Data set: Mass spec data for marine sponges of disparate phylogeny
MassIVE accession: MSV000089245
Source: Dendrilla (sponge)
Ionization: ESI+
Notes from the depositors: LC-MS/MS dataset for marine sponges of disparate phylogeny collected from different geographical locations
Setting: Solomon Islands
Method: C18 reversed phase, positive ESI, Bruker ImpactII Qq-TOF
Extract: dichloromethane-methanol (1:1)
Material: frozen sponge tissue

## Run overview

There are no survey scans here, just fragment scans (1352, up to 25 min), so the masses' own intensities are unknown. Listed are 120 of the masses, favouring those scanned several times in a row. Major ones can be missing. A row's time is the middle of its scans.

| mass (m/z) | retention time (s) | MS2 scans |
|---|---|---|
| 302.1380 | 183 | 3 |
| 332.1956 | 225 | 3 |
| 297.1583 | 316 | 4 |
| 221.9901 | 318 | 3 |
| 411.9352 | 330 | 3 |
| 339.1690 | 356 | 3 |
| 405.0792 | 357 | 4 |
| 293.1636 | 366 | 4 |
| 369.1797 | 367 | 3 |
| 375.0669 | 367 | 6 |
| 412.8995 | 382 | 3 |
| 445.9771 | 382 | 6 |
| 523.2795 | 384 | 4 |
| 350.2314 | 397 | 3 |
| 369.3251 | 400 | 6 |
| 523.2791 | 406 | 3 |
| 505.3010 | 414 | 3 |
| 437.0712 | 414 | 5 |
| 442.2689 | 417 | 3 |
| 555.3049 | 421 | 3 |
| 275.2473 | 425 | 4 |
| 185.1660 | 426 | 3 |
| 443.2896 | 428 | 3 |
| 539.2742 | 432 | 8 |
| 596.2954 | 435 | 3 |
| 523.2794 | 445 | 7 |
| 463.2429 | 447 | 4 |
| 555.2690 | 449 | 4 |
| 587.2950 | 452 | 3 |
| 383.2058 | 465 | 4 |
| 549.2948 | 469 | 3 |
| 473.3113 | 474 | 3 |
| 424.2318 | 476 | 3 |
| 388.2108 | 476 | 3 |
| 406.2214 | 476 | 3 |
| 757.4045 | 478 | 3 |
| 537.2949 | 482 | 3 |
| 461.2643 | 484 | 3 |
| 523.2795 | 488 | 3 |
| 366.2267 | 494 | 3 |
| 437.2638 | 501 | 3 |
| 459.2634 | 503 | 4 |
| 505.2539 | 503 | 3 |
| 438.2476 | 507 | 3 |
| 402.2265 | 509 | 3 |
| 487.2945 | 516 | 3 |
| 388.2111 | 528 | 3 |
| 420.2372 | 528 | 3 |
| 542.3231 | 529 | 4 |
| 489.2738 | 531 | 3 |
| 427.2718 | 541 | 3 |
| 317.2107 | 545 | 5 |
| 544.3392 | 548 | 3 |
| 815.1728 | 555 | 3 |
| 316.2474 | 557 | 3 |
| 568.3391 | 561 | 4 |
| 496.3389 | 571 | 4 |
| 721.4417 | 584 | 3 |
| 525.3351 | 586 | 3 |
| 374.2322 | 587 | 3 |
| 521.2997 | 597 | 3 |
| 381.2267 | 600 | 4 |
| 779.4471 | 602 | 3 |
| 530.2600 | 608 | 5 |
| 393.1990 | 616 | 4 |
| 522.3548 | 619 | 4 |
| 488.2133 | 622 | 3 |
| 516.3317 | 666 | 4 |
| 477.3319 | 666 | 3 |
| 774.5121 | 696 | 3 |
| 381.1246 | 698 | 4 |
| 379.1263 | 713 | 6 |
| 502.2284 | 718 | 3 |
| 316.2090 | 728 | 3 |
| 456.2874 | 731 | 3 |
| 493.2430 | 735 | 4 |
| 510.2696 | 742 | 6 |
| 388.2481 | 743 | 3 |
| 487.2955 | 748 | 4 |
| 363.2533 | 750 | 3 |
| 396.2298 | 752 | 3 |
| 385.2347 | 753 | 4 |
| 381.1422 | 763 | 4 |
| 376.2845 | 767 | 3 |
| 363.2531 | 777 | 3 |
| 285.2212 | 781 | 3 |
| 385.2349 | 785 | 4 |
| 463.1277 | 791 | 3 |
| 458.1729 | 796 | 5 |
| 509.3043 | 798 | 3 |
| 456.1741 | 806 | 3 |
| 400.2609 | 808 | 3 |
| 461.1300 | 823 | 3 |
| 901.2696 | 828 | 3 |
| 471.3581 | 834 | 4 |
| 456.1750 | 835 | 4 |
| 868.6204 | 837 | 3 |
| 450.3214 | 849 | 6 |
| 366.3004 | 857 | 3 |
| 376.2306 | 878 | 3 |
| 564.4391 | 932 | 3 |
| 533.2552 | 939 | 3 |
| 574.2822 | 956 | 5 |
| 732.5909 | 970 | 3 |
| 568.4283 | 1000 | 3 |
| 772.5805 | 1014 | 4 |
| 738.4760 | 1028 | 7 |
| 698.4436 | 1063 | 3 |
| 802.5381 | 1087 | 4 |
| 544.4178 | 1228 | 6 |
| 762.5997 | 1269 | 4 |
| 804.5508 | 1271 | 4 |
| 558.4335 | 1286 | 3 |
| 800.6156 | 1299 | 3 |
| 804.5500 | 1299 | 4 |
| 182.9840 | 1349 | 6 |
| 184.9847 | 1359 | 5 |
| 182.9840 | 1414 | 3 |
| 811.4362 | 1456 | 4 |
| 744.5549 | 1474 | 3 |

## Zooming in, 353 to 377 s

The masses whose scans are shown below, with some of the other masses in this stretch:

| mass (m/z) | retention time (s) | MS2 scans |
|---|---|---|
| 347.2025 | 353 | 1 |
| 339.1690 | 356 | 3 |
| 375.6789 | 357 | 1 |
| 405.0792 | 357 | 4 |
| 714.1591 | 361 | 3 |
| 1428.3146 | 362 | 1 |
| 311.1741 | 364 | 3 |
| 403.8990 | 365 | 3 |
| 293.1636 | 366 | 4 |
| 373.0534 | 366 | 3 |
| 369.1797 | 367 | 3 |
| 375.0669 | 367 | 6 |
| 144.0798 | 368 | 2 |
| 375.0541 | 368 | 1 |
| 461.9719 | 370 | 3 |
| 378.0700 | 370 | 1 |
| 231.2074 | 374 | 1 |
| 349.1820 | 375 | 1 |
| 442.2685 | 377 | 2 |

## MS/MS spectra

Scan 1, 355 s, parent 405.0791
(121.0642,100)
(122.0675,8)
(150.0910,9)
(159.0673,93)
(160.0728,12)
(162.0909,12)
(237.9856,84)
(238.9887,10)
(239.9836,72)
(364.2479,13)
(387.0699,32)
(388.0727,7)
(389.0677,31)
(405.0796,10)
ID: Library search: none. Formula candidates: C13H18N4O9P+ 0.31. Precursor loses H2O to 387.0699.

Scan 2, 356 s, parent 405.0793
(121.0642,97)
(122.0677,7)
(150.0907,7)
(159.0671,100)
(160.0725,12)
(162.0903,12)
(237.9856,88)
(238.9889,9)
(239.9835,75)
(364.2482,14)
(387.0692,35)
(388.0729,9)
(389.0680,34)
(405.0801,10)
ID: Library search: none. Formula candidates: C13H18N4O9P+ 0.44. Precursor loses H2O to 387.0692.

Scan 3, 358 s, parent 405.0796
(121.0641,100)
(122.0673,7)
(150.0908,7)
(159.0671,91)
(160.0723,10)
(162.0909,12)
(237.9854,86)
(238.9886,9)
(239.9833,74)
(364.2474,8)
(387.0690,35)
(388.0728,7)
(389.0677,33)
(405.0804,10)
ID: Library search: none. Formula candidates: C13H18N4O9P+ 0.16; C14H18ClN4O8+ 0.12. Precursor loses H2O to 387.0690.

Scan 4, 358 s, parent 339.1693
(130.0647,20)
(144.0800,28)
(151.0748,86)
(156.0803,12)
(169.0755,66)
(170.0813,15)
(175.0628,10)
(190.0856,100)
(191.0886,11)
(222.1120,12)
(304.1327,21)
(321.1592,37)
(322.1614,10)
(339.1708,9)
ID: Likely formula C20H22N2O3 ([M+H]+, ion C20H23N2O3+).
Annotated peaks:
- m/z 339.1708 C20H23N2O3+ (precursor)
- m/z 321.1592 C20H21N2O2+ (H2O lost)
- m/z 304.1327 C20H18NO2+ (H2O + NH3 lost)
- m/z 222.1120 C12H16NO3+
- m/z 190.0856 C11H12NO2+
- m/z 169.0755 C11H9N2+
- m/z 156.0803 C11H10N+
- m/z 151.0748 C9H11O2+
- m/z 144.0800 C10H10N+
- m/z 130.0647 C9H8N+

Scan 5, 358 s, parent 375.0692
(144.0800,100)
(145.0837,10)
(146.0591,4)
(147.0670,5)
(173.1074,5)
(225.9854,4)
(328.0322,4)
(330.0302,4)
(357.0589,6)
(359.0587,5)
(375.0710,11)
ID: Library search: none. Formula candidates: C12H16N4O8P+ 0.31.

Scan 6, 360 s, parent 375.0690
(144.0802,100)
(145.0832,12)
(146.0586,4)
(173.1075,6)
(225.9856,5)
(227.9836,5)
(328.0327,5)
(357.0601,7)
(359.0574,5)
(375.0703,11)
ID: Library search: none. Formula candidates: C16H15ClF3N2O3+ 0.14; C12H16N4O8P+ 0.12. Low-mass fragments fit 144.0802 C10H10N+.

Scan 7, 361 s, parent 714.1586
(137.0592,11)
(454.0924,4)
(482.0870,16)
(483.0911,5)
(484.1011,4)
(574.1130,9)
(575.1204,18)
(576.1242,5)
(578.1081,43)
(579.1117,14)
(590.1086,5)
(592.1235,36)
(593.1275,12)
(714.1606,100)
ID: Likely formula C40H27NO12 ([M+H]+, ion C40H28NO12+).
Ranked candidates for C40H27NO12 [M+H]+:
- O=C1C(c2ccc(O)c(O)c2)=c2c(c3c(n2CCc2ccc(O)c(O)c2)=C(c2ccc(O)c(O)c2)C(=O)c2cc(O)c(O)cc2-3)-c2cc(O)c(O)cc21, p=0.29
- O=C1C(c2ccc(O)c(O)c2)=c2c(c3c(n2CCc2ccc(O)c(O)c2)=C(c2ccc(O)c(O)c2)C(=O)c2c-3ccc(O)c2O)-c2cc(O)c(O)cc21, p=0.08
- not listed, p=0.63
Annotated peaks:
- m/z 714.1606 C40H28NO12+ (precursor)
- m/z 592.1235 C33H22NO10+
- m/z 590.1086 C33H20NO10+
- m/z 578.1081 C32H20NO10+
- m/z 574.1130 C33H20NO9+
- m/z 484.1011 C27H18NO8+
- m/z 482.0870 C27H16NO8+
- m/z 454.0924 C26H16NO7+
- m/z 137.0592 C8H9O2+

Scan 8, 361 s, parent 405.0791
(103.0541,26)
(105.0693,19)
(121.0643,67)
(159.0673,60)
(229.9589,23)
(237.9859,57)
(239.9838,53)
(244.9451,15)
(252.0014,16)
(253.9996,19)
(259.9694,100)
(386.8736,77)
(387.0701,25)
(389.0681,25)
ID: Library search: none. No confident formula. Precursor loses H2O to 387.0701. Low-mass fragments fit 105.0693 C8H9+, 103.0541 C8H7+.

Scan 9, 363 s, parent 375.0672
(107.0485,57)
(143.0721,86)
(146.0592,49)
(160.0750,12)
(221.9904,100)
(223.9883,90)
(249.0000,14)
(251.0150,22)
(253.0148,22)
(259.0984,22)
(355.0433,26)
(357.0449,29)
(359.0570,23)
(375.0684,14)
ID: Tentative composition C18H20BrN2O2+.
Annotated peaks:
- m/z 375.0684 C18H20BrN2O2+ (precursor)
- m/z 249.0000 C11H10BrN2+
- m/z 221.9904 C10H9BrN+
- m/z 160.0750 C10H10NO+
- m/z 146.0592 C9H8NO+
- m/z 107.0485 C7H7O+

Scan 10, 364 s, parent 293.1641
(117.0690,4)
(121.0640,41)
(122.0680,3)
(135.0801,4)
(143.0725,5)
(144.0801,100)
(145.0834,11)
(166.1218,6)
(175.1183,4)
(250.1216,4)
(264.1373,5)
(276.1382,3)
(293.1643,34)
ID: Ion formula C19H21N2O+; adduct and structure open.
Annotated peaks:
- m/z 293.1643 C19H21N2O+ (precursor)
- m/z 264.1373 C18H18NO+ (CH3N lost)
- m/z 250.1216 C17H16NO+ (C2H5N lost)
- m/z 166.1218 C10H16NO+
- m/z 144.0801 C10H10N+
- m/z 121.0640 C8H9O+

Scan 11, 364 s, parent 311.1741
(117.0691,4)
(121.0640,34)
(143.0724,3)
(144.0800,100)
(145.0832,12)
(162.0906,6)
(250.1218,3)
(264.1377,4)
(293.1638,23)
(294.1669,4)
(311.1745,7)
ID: Likely formula C19H22N2O2 ([M+H]+, ion C19H23N2O2+). Class: Indoles and derivatives.
Ranked candidates for C19H22N2O2 [M+H]+:
- COc1ccc(C(O)CNCCc2c[nH]c3ccccc23)cc1 (in silico), p=0.15
- COc1ccc(CC2NCCC3(O)c4ccccc4NC23)cc1 (in silico), p=0.03
- not listed, p=0.82
Annotated peaks:
- m/z 311.1745 C19H23N2O2+ (precursor)
- m/z 293.1638 C19H21N2O+ (H2O lost)
- m/z 162.0906 C10H12NO+
- m/z 144.0800 C10H10N+
- m/z 121.0640 C8H9O+

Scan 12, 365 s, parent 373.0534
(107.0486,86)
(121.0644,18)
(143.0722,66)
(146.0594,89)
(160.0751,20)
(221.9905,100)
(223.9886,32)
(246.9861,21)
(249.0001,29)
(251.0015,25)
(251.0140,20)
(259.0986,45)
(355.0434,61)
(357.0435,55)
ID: Likely formula C18H17BrN2O2 ([M+H]+, ion C18H18BrN2O2+).
Annotated peaks:
- m/z 355.0434 C18H16BrN2O+ (H2O lost)
- m/z 249.0001 C11H10BrN2+
- m/z 246.9861 C11H8BrN2+
- m/z 221.9905 C10H9BrN+
- m/z 160.0751 C10H10NO+
- m/z 146.0594 C9H8NO+
- m/z 121.0644 C8H9O+
- m/z 107.0486 C7H7O+

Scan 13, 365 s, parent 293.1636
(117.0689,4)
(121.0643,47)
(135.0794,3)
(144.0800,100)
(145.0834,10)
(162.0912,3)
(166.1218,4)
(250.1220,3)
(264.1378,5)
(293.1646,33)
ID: Comes out with scan 11, and the two masses fit one molecule, C19H22N2O2, as [M+H]+ there and [M+H-H2O]+ here. That would make the ion C19H21N2O+.
Annotated peaks:
- m/z 293.1646 C19H21N2O+ (precursor)
- m/z 264.1378 C18H18NO+ (CH3N lost)
- m/z 166.1218 C10H16NO+
- m/z 144.0800 C10H10N+
- m/z 121.0643 C8H9O+

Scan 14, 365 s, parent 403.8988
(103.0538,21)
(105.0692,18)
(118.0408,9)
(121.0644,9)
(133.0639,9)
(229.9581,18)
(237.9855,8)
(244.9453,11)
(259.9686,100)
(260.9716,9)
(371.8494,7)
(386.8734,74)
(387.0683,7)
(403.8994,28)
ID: Likely inorganic or metal-containing ion.

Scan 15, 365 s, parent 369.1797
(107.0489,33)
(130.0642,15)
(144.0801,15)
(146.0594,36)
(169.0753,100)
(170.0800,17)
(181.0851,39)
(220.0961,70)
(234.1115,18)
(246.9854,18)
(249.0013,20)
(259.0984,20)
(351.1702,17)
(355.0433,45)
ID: Likely formula C21H24N2O4 ([M+H]+, ion C21H25N2O4+).
Annotated peaks:
- m/z 351.1702 C21H23N2O3+ (H2O lost)
- m/z 234.1115 C13H16NO3+
- m/z 220.0961 C12H14NO3+
- m/z 181.0851 C10H13O3+
- m/z 169.0753 C11H9N2+
- m/z 146.0594 C9H8NO+
- m/z 144.0801 C10H10N+
- m/z 130.0642 C9H8N+
- m/z 107.0489 C7H7O+

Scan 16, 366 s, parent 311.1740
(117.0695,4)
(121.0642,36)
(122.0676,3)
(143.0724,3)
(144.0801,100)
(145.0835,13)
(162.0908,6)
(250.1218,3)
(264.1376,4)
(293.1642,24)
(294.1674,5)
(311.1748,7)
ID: Likely formula C19H22N2O2 ([M+H]+, ion C19H23N2O2+).
Ranked candidates for C19H22N2O2 [M+H]+:
- COc1ccc(C(O)CNCCc2c[nH]c3ccccc23)cc1 (in silico), p=0.15
- COc1ccc(CC2NCCC3(O)c4ccccc4NC23)cc1 (in silico), p=0.03
- not listed, p=0.82
Annotated peaks:
- m/z 311.1748 C19H23N2O2+ (precursor)
- m/z 293.1642 C19H21N2O+ (H2O lost)
- m/z 264.1376 C18H18NO+ (CH5NO lost)
- m/z 162.0908 C10H12NO+
- m/z 144.0801 C10H10N+
- m/z 121.0642 C8H9O+

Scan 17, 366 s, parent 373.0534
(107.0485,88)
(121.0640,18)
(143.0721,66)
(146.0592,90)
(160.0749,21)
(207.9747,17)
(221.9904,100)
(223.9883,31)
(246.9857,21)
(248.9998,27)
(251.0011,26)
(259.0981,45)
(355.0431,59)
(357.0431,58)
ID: Likely formula C18H17BrN2O2 ([M+H]+, ion C18H18BrN2O2+).
Annotated peaks:
- m/z 355.0431 C18H16BrN2O+ (H2O lost)
- m/z 248.9998 C11H10BrN2+
- m/z 246.9857 C11H8BrN2+
- m/z 221.9904 C10H9BrN+
- m/z 207.9747 C9H7BrN+
- m/z 160.0749 C10H10NO+
- m/z 146.0592 C9H8NO+
- m/z 121.0640 C8H9O+
- m/z 107.0485 C7H7O+

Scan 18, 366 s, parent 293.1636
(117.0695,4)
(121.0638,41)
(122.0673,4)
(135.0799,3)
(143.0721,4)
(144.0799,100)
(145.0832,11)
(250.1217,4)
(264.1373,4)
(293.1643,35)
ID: Comes out with scan 11, and together they fit one molecule, C19H22N2O2, as [M+H]+ there and [M+H-H2O]+ here. That would make the ion C19H21N2O+.
Annotated peaks:
- m/z 293.1643 C19H21N2O+ (precursor)
- m/z 264.1373 C18H18NO+ (CH3N lost)
- m/z 250.1217 C17H16NO+ (C2H5N lost)
- m/z 144.0799 C10H10N+
- m/z 121.0638 C8H9O+

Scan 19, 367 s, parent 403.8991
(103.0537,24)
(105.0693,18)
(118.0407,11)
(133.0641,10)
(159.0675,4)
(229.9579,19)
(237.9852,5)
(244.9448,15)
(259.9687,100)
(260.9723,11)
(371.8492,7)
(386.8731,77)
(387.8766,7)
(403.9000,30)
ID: Likely inorganic or metal-containing ion.

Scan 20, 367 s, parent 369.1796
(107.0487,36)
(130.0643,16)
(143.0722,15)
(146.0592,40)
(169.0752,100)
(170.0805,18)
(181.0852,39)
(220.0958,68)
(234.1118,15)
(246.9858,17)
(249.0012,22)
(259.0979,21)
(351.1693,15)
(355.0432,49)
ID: Likely formula C21H24N2O4 ([M+H]+, ion C21H25N2O4+).
Annotated peaks:
- m/z 351.1693 C21H23N2O3+ (H2O lost)
- m/z 259.0979 C15H15O4+
- m/z 234.1118 C13H16NO3+
- m/z 220.0958 C12H14NO3+
- m/z 181.0852 C10H13O3+
- m/z 169.0752 C11H9N2+
- m/z 146.0592 C9H8NO+
- m/z 130.0643 C9H8N+
- m/z 107.0487 C7H7O+

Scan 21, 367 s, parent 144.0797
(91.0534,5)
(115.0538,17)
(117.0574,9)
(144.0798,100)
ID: Ion formula C10H10N+; adduct and structure open.
Annotated peaks:
- m/z 144.0798 C10H10N+ (precursor)
- m/z 115.0538 C9H7+ (CH3N lost)
- m/z 91.0534 C7H7+ (C3H3N lost)

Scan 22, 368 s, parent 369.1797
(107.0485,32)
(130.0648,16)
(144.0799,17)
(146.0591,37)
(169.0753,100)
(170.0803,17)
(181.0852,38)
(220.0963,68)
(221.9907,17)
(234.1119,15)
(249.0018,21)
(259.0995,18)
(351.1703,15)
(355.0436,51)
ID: Likely formula C21H24N2O4 ([M+H]+, ion C21H25N2O4+).
Annotated peaks:
- m/z 351.1703 C21H23N2O3+ (H2O lost)
- m/z 234.1119 C13H16NO3+
- m/z 220.0963 C12H14NO3+
- m/z 181.0852 C10H13O3+
- m/z 169.0753 C11H9N2+
- m/z 146.0591 C9H8NO+
- m/z 144.0799 C10H10N+
- m/z 130.0648 C9H8N+
- m/z 107.0485 C7H7O+

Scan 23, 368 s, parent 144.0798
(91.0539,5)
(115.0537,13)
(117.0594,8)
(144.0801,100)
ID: Ion formula C10H10N+; adduct and structure open.
Annotated peaks:
- m/z 144.0801 C10H10N+ (precursor)
- m/z 115.0537 C9H7+ (CH3N lost)
- m/z 91.0539 C7H7+ (C3H3N lost)

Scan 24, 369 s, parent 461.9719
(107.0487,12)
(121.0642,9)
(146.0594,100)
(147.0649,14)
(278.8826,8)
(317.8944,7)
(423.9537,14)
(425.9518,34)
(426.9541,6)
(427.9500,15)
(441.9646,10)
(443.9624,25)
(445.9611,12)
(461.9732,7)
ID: Likely inorganic or metal-containing ion.

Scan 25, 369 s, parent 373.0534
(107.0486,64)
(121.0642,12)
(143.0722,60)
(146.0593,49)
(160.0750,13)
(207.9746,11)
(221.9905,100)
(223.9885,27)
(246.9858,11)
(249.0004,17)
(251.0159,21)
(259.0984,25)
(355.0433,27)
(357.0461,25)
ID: Likely formula C18H17BrN2O2 ([M+H]+, ion C18H18BrN2O2+).
Annotated peaks:
- m/z 355.0433 C18H16BrN2O+ (H2O lost)
- m/z 251.0159 C11H12BrN2+
- m/z 249.0004 C11H10BrN2+
- m/z 246.9858 C11H8BrN2+
- m/z 221.9905 C10H9BrN+
- m/z 207.9746 C9H7BrN+
- m/z 160.0750 C10H10NO+
- m/z 146.0593 C9H8NO+
- m/z 121.0642 C8H9O+
- m/z 107.0486 C7H7O+

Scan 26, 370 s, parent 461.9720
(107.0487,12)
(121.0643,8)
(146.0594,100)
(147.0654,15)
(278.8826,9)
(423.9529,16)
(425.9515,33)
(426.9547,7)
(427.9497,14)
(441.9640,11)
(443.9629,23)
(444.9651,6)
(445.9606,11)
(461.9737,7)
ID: Likely inorganic or metal-containing ion.

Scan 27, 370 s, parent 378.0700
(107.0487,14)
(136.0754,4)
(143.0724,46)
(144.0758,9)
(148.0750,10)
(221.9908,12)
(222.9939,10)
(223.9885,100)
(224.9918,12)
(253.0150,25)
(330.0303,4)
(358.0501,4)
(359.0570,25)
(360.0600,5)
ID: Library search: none. Formula candidates: C17H11F3N3O4+ 0.57. Top candidate: [M+H]+ of C17H10F3N3O4. Assuming C17H11F3N3O4+: assigned product ions: 148.0750 C9H10NO+, 107.0487 C7H7O+.

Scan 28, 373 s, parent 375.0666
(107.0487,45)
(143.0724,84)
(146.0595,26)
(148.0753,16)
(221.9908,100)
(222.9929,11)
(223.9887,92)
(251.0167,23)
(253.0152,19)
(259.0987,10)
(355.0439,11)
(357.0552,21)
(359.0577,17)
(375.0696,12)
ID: Tentative composition C18H20BrN2O2+.
Annotated peaks:
- m/z 375.0696 C18H20BrN2O2+ (precursor)
- m/z 251.0167 C11H12BrN2+
- m/z 221.9908 C10H9BrN+
- m/z 148.0753 C9H10NO+
- m/z 146.0595 C9H8NO+
- m/z 107.0487 C7H7O+

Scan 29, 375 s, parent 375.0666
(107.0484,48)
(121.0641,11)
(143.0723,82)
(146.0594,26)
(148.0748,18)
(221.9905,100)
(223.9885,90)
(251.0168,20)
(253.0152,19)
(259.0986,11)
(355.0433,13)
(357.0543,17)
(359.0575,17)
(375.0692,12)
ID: Tentative composition C18H20BrN2O2+.
Annotated peaks:
- m/z 375.0692 C18H20BrN2O2+ (precursor)
- m/z 251.0168 C11H12BrN2+
- m/z 221.9905 C10H9BrN+
- m/z 148.0748 C9H10NO+
- m/z 146.0594 C9H8NO+
- m/z 121.0641 C8H9O+
- m/z 107.0484 C7H7O+

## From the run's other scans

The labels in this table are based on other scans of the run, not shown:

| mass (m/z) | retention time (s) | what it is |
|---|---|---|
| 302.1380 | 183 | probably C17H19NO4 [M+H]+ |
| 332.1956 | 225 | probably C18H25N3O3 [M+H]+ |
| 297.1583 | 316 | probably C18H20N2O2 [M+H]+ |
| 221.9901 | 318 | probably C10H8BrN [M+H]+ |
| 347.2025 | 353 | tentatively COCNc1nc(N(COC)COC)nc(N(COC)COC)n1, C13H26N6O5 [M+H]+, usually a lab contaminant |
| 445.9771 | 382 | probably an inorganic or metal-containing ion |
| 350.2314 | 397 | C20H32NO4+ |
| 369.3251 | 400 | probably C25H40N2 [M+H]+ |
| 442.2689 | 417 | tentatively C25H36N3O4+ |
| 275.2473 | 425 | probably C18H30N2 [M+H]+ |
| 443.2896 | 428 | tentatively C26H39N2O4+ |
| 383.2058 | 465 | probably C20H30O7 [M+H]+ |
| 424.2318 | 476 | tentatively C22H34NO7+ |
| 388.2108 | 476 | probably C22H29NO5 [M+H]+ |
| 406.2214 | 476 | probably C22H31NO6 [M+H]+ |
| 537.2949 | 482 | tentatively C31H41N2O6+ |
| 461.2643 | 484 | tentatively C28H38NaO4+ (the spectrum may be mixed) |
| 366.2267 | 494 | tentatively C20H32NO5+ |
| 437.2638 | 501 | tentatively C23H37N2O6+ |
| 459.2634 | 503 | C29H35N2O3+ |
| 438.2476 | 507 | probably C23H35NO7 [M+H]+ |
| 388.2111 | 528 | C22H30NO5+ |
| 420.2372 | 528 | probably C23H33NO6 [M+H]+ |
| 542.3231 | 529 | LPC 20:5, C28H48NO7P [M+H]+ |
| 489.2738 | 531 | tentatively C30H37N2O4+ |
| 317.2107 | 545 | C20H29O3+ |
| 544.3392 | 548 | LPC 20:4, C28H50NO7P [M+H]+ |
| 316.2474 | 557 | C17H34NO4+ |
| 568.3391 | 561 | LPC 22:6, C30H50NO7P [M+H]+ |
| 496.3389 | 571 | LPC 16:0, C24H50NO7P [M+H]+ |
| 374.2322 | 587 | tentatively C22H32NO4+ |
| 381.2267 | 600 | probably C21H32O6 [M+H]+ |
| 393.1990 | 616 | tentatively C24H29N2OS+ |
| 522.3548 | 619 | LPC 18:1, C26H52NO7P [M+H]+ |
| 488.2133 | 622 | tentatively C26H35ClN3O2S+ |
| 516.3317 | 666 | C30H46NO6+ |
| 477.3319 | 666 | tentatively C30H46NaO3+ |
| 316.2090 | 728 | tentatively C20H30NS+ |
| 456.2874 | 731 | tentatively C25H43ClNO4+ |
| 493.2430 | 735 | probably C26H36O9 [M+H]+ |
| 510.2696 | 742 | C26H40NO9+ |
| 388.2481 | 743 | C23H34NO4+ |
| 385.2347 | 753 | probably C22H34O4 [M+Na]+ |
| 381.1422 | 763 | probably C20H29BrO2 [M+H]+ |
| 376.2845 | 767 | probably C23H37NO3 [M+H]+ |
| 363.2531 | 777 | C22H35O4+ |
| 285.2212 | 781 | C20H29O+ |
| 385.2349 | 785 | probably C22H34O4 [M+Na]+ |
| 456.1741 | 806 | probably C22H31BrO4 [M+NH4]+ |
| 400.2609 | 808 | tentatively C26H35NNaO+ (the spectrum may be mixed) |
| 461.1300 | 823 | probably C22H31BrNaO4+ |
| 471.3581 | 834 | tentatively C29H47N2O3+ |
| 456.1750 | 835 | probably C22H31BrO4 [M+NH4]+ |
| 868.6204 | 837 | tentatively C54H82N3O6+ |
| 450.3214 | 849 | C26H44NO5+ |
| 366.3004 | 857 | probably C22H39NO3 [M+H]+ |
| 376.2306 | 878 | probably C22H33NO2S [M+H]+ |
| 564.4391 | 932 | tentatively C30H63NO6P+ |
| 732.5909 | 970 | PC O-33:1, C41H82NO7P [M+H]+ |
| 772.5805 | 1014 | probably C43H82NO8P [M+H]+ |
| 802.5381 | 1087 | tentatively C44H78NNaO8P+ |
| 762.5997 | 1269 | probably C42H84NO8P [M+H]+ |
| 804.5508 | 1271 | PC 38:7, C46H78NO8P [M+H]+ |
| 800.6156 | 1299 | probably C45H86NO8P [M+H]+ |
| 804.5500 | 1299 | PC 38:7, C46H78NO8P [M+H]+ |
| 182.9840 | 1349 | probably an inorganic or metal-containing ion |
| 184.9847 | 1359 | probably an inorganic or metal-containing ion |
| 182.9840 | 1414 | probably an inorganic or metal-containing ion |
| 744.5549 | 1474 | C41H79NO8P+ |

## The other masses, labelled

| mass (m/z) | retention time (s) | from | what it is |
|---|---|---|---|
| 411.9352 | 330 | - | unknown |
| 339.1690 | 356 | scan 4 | probably C20H22N2O3 [M+H]+ |
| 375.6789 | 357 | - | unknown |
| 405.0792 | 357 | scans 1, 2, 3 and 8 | unknown |
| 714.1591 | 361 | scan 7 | probably C40H27NO12 [M+H]+ |
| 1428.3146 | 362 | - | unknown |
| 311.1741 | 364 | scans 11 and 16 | probably C19H22N2O2 [M+H]+ |
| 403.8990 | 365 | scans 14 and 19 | probably an inorganic or metal-containing ion |
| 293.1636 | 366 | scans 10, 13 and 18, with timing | probably [M+H-H2O]+ of the molecule that gives 311.1741 (C19H22N2O2) |
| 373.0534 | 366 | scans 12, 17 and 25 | probably C18H17BrN2O2 [M+H]+ |
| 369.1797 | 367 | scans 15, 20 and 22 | probably C21H24N2O4 [M+H]+ |
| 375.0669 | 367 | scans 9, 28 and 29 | tentatively C18H20BrN2O2+ |
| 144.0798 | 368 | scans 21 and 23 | C10H10N+ |
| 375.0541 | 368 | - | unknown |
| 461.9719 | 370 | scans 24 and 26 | probably an inorganic or metal-containing ion |
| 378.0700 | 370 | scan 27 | unknown |
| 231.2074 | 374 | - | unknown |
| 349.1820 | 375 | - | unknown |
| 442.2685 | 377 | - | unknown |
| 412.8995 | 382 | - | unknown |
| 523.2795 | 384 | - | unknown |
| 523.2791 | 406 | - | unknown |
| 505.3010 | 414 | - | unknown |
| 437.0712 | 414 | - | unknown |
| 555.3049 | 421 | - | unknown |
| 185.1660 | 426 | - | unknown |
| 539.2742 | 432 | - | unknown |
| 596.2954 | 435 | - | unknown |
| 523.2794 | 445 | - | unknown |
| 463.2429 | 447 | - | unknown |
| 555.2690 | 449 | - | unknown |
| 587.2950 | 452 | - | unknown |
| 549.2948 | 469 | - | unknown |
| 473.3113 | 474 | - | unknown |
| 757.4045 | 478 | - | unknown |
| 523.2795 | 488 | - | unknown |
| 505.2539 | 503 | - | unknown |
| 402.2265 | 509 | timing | probably [M+H-2H2O]+ of the molecule that gives 438.2476 (C23H35NO7) |
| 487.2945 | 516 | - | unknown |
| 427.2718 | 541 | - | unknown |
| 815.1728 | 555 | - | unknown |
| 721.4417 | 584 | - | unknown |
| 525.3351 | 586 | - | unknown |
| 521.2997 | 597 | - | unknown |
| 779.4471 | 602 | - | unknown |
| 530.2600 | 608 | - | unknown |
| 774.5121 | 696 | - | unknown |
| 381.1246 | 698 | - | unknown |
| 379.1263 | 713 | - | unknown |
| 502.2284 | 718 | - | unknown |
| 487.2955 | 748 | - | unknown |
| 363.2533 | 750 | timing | probably [M+H]+ of the molecule that gives 385.2347 (C22H34O4) |
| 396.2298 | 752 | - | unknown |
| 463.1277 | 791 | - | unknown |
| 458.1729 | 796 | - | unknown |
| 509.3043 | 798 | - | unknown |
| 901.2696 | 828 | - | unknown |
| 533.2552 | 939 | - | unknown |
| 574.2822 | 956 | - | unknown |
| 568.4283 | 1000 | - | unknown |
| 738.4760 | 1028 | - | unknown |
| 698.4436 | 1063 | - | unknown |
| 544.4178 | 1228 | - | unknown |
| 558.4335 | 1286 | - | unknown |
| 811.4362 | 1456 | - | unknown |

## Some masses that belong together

- At 364 s, 2 masses probably come from one molecule, C19H22N2O2: 311.1741 [M+H]+ and 293.1636 [M+H-H2O]+.
- At 507 s, 2 masses probably come from one molecule, C23H35NO7: 438.2476 [M+H]+ and 402.2265 [M+H-2H2O]+.
- At 753 s, 2 masses probably come from one molecule, C22H34O4: 385.2347 [M+Na]+ and 363.2533 [M+H]+.